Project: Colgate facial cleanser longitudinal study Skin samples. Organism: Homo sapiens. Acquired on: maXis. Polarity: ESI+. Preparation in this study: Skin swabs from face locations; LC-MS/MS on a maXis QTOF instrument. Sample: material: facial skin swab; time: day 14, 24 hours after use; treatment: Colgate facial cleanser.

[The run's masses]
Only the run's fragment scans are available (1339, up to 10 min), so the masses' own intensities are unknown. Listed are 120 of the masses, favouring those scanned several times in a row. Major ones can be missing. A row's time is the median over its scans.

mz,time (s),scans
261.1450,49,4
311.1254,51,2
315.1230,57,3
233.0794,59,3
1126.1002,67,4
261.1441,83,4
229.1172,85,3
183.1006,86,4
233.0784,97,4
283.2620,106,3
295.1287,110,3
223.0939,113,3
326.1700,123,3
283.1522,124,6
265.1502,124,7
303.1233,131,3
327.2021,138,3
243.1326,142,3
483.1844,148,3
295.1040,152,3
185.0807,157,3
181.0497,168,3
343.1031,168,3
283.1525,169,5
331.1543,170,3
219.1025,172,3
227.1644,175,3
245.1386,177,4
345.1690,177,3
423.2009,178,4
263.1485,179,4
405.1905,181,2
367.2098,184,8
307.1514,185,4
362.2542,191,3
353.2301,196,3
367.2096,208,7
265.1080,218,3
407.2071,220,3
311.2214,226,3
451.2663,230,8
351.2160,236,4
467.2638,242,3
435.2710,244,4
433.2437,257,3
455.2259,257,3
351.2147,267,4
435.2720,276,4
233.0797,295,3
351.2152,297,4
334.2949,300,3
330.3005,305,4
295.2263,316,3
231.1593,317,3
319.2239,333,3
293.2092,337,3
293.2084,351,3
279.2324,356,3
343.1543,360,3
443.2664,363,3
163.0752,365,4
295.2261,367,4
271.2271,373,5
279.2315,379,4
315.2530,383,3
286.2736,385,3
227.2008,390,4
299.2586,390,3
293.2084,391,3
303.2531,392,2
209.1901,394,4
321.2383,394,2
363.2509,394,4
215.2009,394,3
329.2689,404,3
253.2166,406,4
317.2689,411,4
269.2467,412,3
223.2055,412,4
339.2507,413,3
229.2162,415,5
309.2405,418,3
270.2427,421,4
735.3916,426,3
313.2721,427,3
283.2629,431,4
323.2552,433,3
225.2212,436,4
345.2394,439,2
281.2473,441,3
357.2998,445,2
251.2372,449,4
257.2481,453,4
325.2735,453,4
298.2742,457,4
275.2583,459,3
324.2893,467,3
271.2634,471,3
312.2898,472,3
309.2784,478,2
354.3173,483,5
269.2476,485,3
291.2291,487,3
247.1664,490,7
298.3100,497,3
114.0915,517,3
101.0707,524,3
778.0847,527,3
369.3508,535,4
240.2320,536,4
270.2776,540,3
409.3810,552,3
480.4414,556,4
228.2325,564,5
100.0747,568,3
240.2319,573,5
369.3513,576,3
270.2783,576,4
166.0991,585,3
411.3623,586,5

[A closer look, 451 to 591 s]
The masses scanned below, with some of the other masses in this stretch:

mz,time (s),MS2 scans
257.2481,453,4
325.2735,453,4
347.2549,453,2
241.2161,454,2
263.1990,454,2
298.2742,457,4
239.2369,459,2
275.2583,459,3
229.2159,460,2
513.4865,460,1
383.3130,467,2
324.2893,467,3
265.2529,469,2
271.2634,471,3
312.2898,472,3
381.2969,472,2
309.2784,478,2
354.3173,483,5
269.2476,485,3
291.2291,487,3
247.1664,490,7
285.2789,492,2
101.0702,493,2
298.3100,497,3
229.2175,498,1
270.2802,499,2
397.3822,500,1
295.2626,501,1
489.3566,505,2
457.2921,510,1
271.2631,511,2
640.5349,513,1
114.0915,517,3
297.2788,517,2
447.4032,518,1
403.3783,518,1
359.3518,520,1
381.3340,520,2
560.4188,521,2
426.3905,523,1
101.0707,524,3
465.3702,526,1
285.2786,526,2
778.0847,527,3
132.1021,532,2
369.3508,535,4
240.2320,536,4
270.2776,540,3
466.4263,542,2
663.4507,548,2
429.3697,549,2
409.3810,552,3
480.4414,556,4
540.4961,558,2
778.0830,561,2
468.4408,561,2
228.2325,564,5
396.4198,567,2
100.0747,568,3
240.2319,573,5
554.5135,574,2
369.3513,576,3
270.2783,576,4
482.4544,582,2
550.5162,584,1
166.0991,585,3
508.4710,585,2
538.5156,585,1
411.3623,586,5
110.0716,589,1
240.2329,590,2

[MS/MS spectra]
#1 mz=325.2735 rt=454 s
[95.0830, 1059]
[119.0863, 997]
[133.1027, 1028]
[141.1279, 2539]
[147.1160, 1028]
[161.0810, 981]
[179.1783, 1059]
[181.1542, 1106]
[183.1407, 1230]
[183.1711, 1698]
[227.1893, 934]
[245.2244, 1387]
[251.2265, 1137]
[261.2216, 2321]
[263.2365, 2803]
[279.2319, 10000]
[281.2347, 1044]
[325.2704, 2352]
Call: Ion C20H37O3+, likely [M+H]+ of C20H36O3; structure open. (p = 0.83).
Peak formulas, by exact mass:
119.0863 C9H11+
141.1279 C9H17O+
147.1160 C11H15+
179.1783 C13H23+
245.2244 C18H29+
261.2216 C18H29O+
263.2365 C18H31O+ (C2H6O2 lost)
279.2319 C18H31O2+ (C2H6O lost)
325.2704 C20H37O3+ precursor

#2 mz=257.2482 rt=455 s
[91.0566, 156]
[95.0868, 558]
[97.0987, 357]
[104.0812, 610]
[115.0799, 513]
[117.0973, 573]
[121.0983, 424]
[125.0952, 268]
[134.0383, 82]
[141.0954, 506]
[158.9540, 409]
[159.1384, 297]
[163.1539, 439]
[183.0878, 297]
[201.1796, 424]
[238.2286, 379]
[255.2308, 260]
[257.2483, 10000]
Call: Ion formula probably C16H33O2+.

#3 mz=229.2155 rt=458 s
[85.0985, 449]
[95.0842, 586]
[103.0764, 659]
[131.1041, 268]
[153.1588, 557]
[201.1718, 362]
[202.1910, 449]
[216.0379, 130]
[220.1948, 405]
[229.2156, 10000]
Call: Ion C14H29O2+, likely [M+H]+ of C14H28O2; structure open.

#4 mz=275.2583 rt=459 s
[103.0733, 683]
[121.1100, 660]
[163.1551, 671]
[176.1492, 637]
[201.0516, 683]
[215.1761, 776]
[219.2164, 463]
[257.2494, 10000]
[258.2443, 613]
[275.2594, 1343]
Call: Ion formula probably C16H35O3+. This scan alone may not settle the call.

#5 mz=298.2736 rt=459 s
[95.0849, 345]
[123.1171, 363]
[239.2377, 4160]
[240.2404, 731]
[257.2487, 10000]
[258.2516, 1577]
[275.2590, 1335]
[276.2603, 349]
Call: Ion formula C18H36NO2+; adduct and structure open. (p = 0.95).
Peak formulas, by exact mass:
239.2377 C16H31O+ (C2H5NO lost)
257.2487 C16H33O2+ (C2H3N lost)

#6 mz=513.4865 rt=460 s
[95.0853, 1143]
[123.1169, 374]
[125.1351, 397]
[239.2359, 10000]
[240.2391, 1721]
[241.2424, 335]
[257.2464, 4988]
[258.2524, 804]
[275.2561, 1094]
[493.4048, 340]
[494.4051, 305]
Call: Ion formula C32H65O4+; adduct and structure open. (p = 1.00).
Peak formulas, by exact mass:
95.0853 C7H11+
239.2359 C16H31O+
257.2464 C16H33O2+
275.2561 C16H35O3+

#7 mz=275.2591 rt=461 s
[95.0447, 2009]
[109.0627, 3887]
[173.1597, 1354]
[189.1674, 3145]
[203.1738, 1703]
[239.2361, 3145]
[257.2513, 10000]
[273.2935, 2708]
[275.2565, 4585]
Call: Ion formula probably C16H35O3+. This scan alone may not settle the call.

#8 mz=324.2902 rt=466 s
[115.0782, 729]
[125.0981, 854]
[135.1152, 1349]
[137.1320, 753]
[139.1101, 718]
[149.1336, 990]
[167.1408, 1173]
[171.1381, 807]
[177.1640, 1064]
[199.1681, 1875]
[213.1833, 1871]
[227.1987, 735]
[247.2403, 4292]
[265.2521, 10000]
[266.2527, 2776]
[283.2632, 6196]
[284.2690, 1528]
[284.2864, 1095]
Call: Ion formula probably C20H38NO2+. (p = 0.64).
Peak formulas, by exact mass:
137.1320 C10H17+
171.1381 C10H19O2+
177.1640 C13H21+
199.1681 C12H23O2+
213.1833 C13H25O2+
227.1987 C14H27O2+ (C6H11N lost)
247.2403 C18H31+ (C2H7NO2 lost)
265.2521 C18H33O+ (C2H5NO lost)
283.2632 C18H35O2+ (C2H3N lost)

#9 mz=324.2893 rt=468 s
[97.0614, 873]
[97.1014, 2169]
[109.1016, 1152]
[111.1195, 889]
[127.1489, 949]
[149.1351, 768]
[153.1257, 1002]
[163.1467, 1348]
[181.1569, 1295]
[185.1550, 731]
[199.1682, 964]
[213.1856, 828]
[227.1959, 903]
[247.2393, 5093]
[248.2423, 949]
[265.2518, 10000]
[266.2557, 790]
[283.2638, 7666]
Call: Ion formula probably C20H38NO2+. (p = 0.64).
Peak formulas, by exact mass:
97.1014 C7H13+
109.1016 C8H13+
127.1489 C9H19+
163.1467 C12H19+
181.1569 C12H21O+
199.1682 C12H23O2+
213.1856 C13H25O2+
265.2518 C18H33O+ (C2H5NO lost)
283.2638 C18H35O2+ (C2H3N lost)

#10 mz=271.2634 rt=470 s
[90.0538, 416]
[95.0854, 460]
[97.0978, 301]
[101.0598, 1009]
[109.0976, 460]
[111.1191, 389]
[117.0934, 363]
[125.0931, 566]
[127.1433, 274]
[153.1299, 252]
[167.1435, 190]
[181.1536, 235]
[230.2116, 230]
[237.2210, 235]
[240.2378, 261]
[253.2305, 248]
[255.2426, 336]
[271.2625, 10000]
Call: Ion C17H35O2+, likely [M+H]+ of C17H34O2; structure open.

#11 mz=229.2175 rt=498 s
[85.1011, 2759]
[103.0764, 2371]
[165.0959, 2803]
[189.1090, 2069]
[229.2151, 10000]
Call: Ion C14H29O2+, likely [M+H]+ of C14H28O2; structure open. This scan alone may not settle the call. (p = 0.87).
Peak formulas, by exact mass:
85.1011 C6H13+
103.0764 C5H11O2+
229.2151 C14H29O2+ precursor

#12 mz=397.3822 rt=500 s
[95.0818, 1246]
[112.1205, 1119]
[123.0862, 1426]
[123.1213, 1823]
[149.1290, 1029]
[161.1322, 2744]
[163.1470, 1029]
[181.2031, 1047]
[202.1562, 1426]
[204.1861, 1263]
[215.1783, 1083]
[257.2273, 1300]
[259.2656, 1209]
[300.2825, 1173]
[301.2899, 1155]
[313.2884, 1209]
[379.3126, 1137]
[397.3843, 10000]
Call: Ion formula probably C29H49+.

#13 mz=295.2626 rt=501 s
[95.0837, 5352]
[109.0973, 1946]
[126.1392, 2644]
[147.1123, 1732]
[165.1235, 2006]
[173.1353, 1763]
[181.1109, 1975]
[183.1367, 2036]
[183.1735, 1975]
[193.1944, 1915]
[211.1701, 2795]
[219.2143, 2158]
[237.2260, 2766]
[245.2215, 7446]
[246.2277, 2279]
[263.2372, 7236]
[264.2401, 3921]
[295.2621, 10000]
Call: Ion formula C19H35O2+; adduct and structure open. Much of the strong signal is not assigned to this ion.

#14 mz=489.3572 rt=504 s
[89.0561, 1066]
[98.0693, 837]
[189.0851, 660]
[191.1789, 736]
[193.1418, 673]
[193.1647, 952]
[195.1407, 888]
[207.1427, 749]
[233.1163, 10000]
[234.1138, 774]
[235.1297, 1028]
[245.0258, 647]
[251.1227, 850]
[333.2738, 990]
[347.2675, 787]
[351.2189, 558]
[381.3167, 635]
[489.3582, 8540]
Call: Ion formula probably C30H49O5+. (p = 0.70).
Peak formulas, by exact mass:
191.1789 C14H23+
193.1418 C9H21O4+
233.1163 C14H17O3+
351.2189 C20H31O5+
381.3167 C27H41O+
489.3582 C30H49O5+ precursor

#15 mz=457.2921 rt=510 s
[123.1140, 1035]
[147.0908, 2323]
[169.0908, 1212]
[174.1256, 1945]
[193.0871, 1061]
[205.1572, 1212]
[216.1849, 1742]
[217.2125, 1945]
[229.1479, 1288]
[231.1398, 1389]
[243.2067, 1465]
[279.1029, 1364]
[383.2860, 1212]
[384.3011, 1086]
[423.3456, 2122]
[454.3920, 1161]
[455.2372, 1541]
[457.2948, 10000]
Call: Ion formula C26H42NaO5+; adduct and structure open. Another ion of the same compound would help confirm this.

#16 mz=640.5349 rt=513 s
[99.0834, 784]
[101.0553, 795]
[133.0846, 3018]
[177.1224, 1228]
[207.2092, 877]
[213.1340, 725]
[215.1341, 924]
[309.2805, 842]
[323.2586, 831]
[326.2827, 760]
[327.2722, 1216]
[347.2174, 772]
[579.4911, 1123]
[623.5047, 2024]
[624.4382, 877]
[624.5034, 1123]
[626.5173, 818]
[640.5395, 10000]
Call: Ion formula probably C34H74NO9+. This scan alone may not settle the call.

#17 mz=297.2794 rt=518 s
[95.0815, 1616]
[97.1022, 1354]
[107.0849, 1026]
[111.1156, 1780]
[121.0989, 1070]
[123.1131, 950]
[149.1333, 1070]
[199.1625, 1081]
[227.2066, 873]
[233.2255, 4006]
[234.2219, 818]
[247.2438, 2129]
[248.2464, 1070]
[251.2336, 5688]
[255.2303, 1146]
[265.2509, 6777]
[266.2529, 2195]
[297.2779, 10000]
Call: Ion formula probably C19H37O2+.

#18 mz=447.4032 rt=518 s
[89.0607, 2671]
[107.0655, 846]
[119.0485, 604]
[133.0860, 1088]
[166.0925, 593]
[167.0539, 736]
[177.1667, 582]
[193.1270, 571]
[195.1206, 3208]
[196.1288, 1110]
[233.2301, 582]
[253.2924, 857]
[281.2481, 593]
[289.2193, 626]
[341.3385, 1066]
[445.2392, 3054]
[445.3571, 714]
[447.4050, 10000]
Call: Ion formula probably C26H55O5+. This scan alone may not settle the call.

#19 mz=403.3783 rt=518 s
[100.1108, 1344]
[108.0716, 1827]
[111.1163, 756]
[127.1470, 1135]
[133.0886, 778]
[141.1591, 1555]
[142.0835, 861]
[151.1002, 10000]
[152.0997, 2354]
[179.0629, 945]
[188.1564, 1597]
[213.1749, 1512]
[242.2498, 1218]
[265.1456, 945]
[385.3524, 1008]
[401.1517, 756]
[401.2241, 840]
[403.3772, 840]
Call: Ion formula probably C24H51O4+. Much of the strong signal is not assigned to this ion.

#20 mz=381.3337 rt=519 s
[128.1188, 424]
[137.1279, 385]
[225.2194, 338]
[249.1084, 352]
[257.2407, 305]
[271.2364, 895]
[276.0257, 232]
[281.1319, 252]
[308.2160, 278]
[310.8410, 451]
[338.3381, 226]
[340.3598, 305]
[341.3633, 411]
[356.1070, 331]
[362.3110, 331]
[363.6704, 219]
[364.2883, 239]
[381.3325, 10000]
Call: Ion formula C22H46NaO3+; adduct and structure open. Another ion of the same compound would help confirm this.

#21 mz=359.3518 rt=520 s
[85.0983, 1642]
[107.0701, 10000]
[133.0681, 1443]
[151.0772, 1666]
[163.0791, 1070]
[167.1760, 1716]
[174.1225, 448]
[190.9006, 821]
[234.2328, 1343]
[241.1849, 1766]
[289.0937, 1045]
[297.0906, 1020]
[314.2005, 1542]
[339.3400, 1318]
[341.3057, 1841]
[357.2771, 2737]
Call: Ion formula probably C22H47O3+. This scan alone may not settle the call. Much of the strong signal is not assigned to this ion.

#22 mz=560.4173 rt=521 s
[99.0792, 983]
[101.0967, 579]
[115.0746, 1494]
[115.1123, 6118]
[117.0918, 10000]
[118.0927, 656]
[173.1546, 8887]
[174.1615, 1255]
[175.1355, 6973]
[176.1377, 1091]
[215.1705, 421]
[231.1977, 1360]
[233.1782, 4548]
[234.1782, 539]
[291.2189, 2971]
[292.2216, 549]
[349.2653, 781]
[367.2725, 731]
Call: Fragments with one fitting formula: 173.1546 C10H21O2+, 117.0918 C6H13O2+, 115.1123 C7H15O+, 101.0967 C6H13O+.

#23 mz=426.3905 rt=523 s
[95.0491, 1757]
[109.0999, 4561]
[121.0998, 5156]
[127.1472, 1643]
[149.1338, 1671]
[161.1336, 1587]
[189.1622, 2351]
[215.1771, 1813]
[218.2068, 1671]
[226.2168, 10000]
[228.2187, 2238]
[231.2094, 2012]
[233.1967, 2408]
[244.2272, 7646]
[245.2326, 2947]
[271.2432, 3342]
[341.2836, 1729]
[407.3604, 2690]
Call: Fragments with one fitting formula: 127.1472 C9H19+. Candidate ion formulas, none certain: C26H52NO3+ 0.28.

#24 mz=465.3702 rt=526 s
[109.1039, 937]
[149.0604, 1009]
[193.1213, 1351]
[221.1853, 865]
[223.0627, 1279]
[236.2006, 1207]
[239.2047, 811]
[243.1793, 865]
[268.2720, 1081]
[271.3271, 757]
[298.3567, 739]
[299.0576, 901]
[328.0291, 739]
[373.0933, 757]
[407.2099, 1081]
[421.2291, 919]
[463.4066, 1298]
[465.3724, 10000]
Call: Ion formula probably C30H50NaO2+. Another ion of the same compound would help confirm this.

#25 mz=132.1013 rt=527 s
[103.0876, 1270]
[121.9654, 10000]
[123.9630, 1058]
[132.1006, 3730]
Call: Ion formula C6H14NO2+; adduct and structure open. This scan alone may not settle the call. Much of the strong signal is not assigned to this ion.

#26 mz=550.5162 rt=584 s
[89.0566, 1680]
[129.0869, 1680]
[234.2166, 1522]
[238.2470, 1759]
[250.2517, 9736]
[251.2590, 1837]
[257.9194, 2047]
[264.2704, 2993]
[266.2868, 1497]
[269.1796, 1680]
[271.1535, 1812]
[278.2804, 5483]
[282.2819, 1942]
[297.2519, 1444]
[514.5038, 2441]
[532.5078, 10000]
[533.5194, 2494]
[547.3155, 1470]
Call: Probably Cer 35:2;O2, C35H67NO3, as [M+H]+.

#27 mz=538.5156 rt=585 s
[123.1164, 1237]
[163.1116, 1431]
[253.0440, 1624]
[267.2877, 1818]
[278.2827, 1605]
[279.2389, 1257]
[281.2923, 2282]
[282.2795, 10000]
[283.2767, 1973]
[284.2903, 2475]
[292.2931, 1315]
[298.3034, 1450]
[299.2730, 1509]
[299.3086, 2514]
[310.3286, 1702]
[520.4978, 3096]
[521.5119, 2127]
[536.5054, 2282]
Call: Ion formula C34H68NO3+; adduct and structure open. This scan alone may not settle the call.

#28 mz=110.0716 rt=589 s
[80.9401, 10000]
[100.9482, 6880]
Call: Ion formula C5H8N3+; adduct and structure open. This scan alone may not settle the call.

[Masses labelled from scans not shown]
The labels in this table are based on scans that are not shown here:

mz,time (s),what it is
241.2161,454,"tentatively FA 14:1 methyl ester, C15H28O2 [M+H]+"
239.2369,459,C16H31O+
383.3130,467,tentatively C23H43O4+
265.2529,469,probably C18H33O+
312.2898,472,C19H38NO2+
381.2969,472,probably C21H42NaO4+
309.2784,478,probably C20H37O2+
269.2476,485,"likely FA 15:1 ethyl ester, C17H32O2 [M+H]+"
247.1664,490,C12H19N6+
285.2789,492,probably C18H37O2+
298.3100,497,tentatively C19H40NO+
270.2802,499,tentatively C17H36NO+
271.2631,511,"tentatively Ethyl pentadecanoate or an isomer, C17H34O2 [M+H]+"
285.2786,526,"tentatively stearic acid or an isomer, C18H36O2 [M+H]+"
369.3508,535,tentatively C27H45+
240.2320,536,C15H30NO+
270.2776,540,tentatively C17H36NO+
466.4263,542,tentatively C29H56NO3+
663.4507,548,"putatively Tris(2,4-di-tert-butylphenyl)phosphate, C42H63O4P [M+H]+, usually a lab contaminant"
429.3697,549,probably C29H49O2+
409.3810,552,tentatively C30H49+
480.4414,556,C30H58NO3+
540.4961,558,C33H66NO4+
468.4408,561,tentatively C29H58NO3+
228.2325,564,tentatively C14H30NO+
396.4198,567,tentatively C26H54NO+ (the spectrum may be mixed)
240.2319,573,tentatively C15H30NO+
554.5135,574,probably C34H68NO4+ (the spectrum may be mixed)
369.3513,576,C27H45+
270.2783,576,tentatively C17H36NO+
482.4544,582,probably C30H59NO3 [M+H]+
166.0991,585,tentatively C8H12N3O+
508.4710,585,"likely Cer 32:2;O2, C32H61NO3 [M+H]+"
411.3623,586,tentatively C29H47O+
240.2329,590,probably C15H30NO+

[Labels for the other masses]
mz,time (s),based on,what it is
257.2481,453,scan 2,tentatively C16H33O2+
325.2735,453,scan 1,probably C20H36O3 [M+H]+
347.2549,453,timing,probably [M+Na]+ of the molecule that gives 325.2735 (C20H36O3)
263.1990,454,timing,probably [M+Na]+ of the molecule that gives 241.2161 (tentatively FA 14:1 methyl ester)
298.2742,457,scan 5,C18H36NO2+
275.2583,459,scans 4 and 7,tentatively C16H35O3+
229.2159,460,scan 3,probably C14H28O2 [M+H]+
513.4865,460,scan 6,C32H65O4+
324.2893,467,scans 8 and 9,tentatively C20H38NO2+
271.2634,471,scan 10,probably C17H34O2 [M+H]+
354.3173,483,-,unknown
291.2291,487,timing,probably [M+Na]+ of the molecule that gives 269.2476 (likely FA 15:1 ethyl ester)
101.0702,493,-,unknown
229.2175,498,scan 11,probably C14H28O2 [M+H]+
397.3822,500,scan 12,tentatively C29H49+
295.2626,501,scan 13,probably C19H35O2+ (the spectrum may be mixed)
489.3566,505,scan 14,tentatively C30H49O5+
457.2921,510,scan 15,probably C26H42NaO5+
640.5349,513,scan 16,tentatively C34H74NO9+
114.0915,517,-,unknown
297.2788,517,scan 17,tentatively C19H37O2+
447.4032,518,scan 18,tentatively C26H55O5+
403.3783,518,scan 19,tentatively C24H51O4+ (the spectrum may be mixed)
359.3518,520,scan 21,tentatively C22H47O3+ (the spectrum may be mixed)
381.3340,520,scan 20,probably C22H46NaO3+
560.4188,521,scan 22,unknown
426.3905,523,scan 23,unknown
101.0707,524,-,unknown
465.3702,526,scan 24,tentatively C30H50NaO2+
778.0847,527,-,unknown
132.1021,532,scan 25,probably C6H14NO2+ (the spectrum may be mixed)
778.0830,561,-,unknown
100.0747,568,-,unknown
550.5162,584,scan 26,"likely Cer 35:2;O2, C35H67NO3 [M+H]+"
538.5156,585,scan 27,probably C34H68NO3+
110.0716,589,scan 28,probably C5H8N3+

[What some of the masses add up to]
- At 453 s, 2 masses probably come from one molecule, C20H36O3: 325.2735 [M+H]+ and 347.2549 [M+Na]+.
- At 454 s, 2 masses probably come from one molecule, tentatively FA 14:1 methyl ester (C15H28O2): 241.2161 [M+H]+ and 263.1990 [M+Na]+.
- At 485 s, 2 masses probably come from one molecule, likely FA 15:1 ethyl ester (C17H32O2): 269.2476 [M+H]+ and 291.2291 [M+Na]+.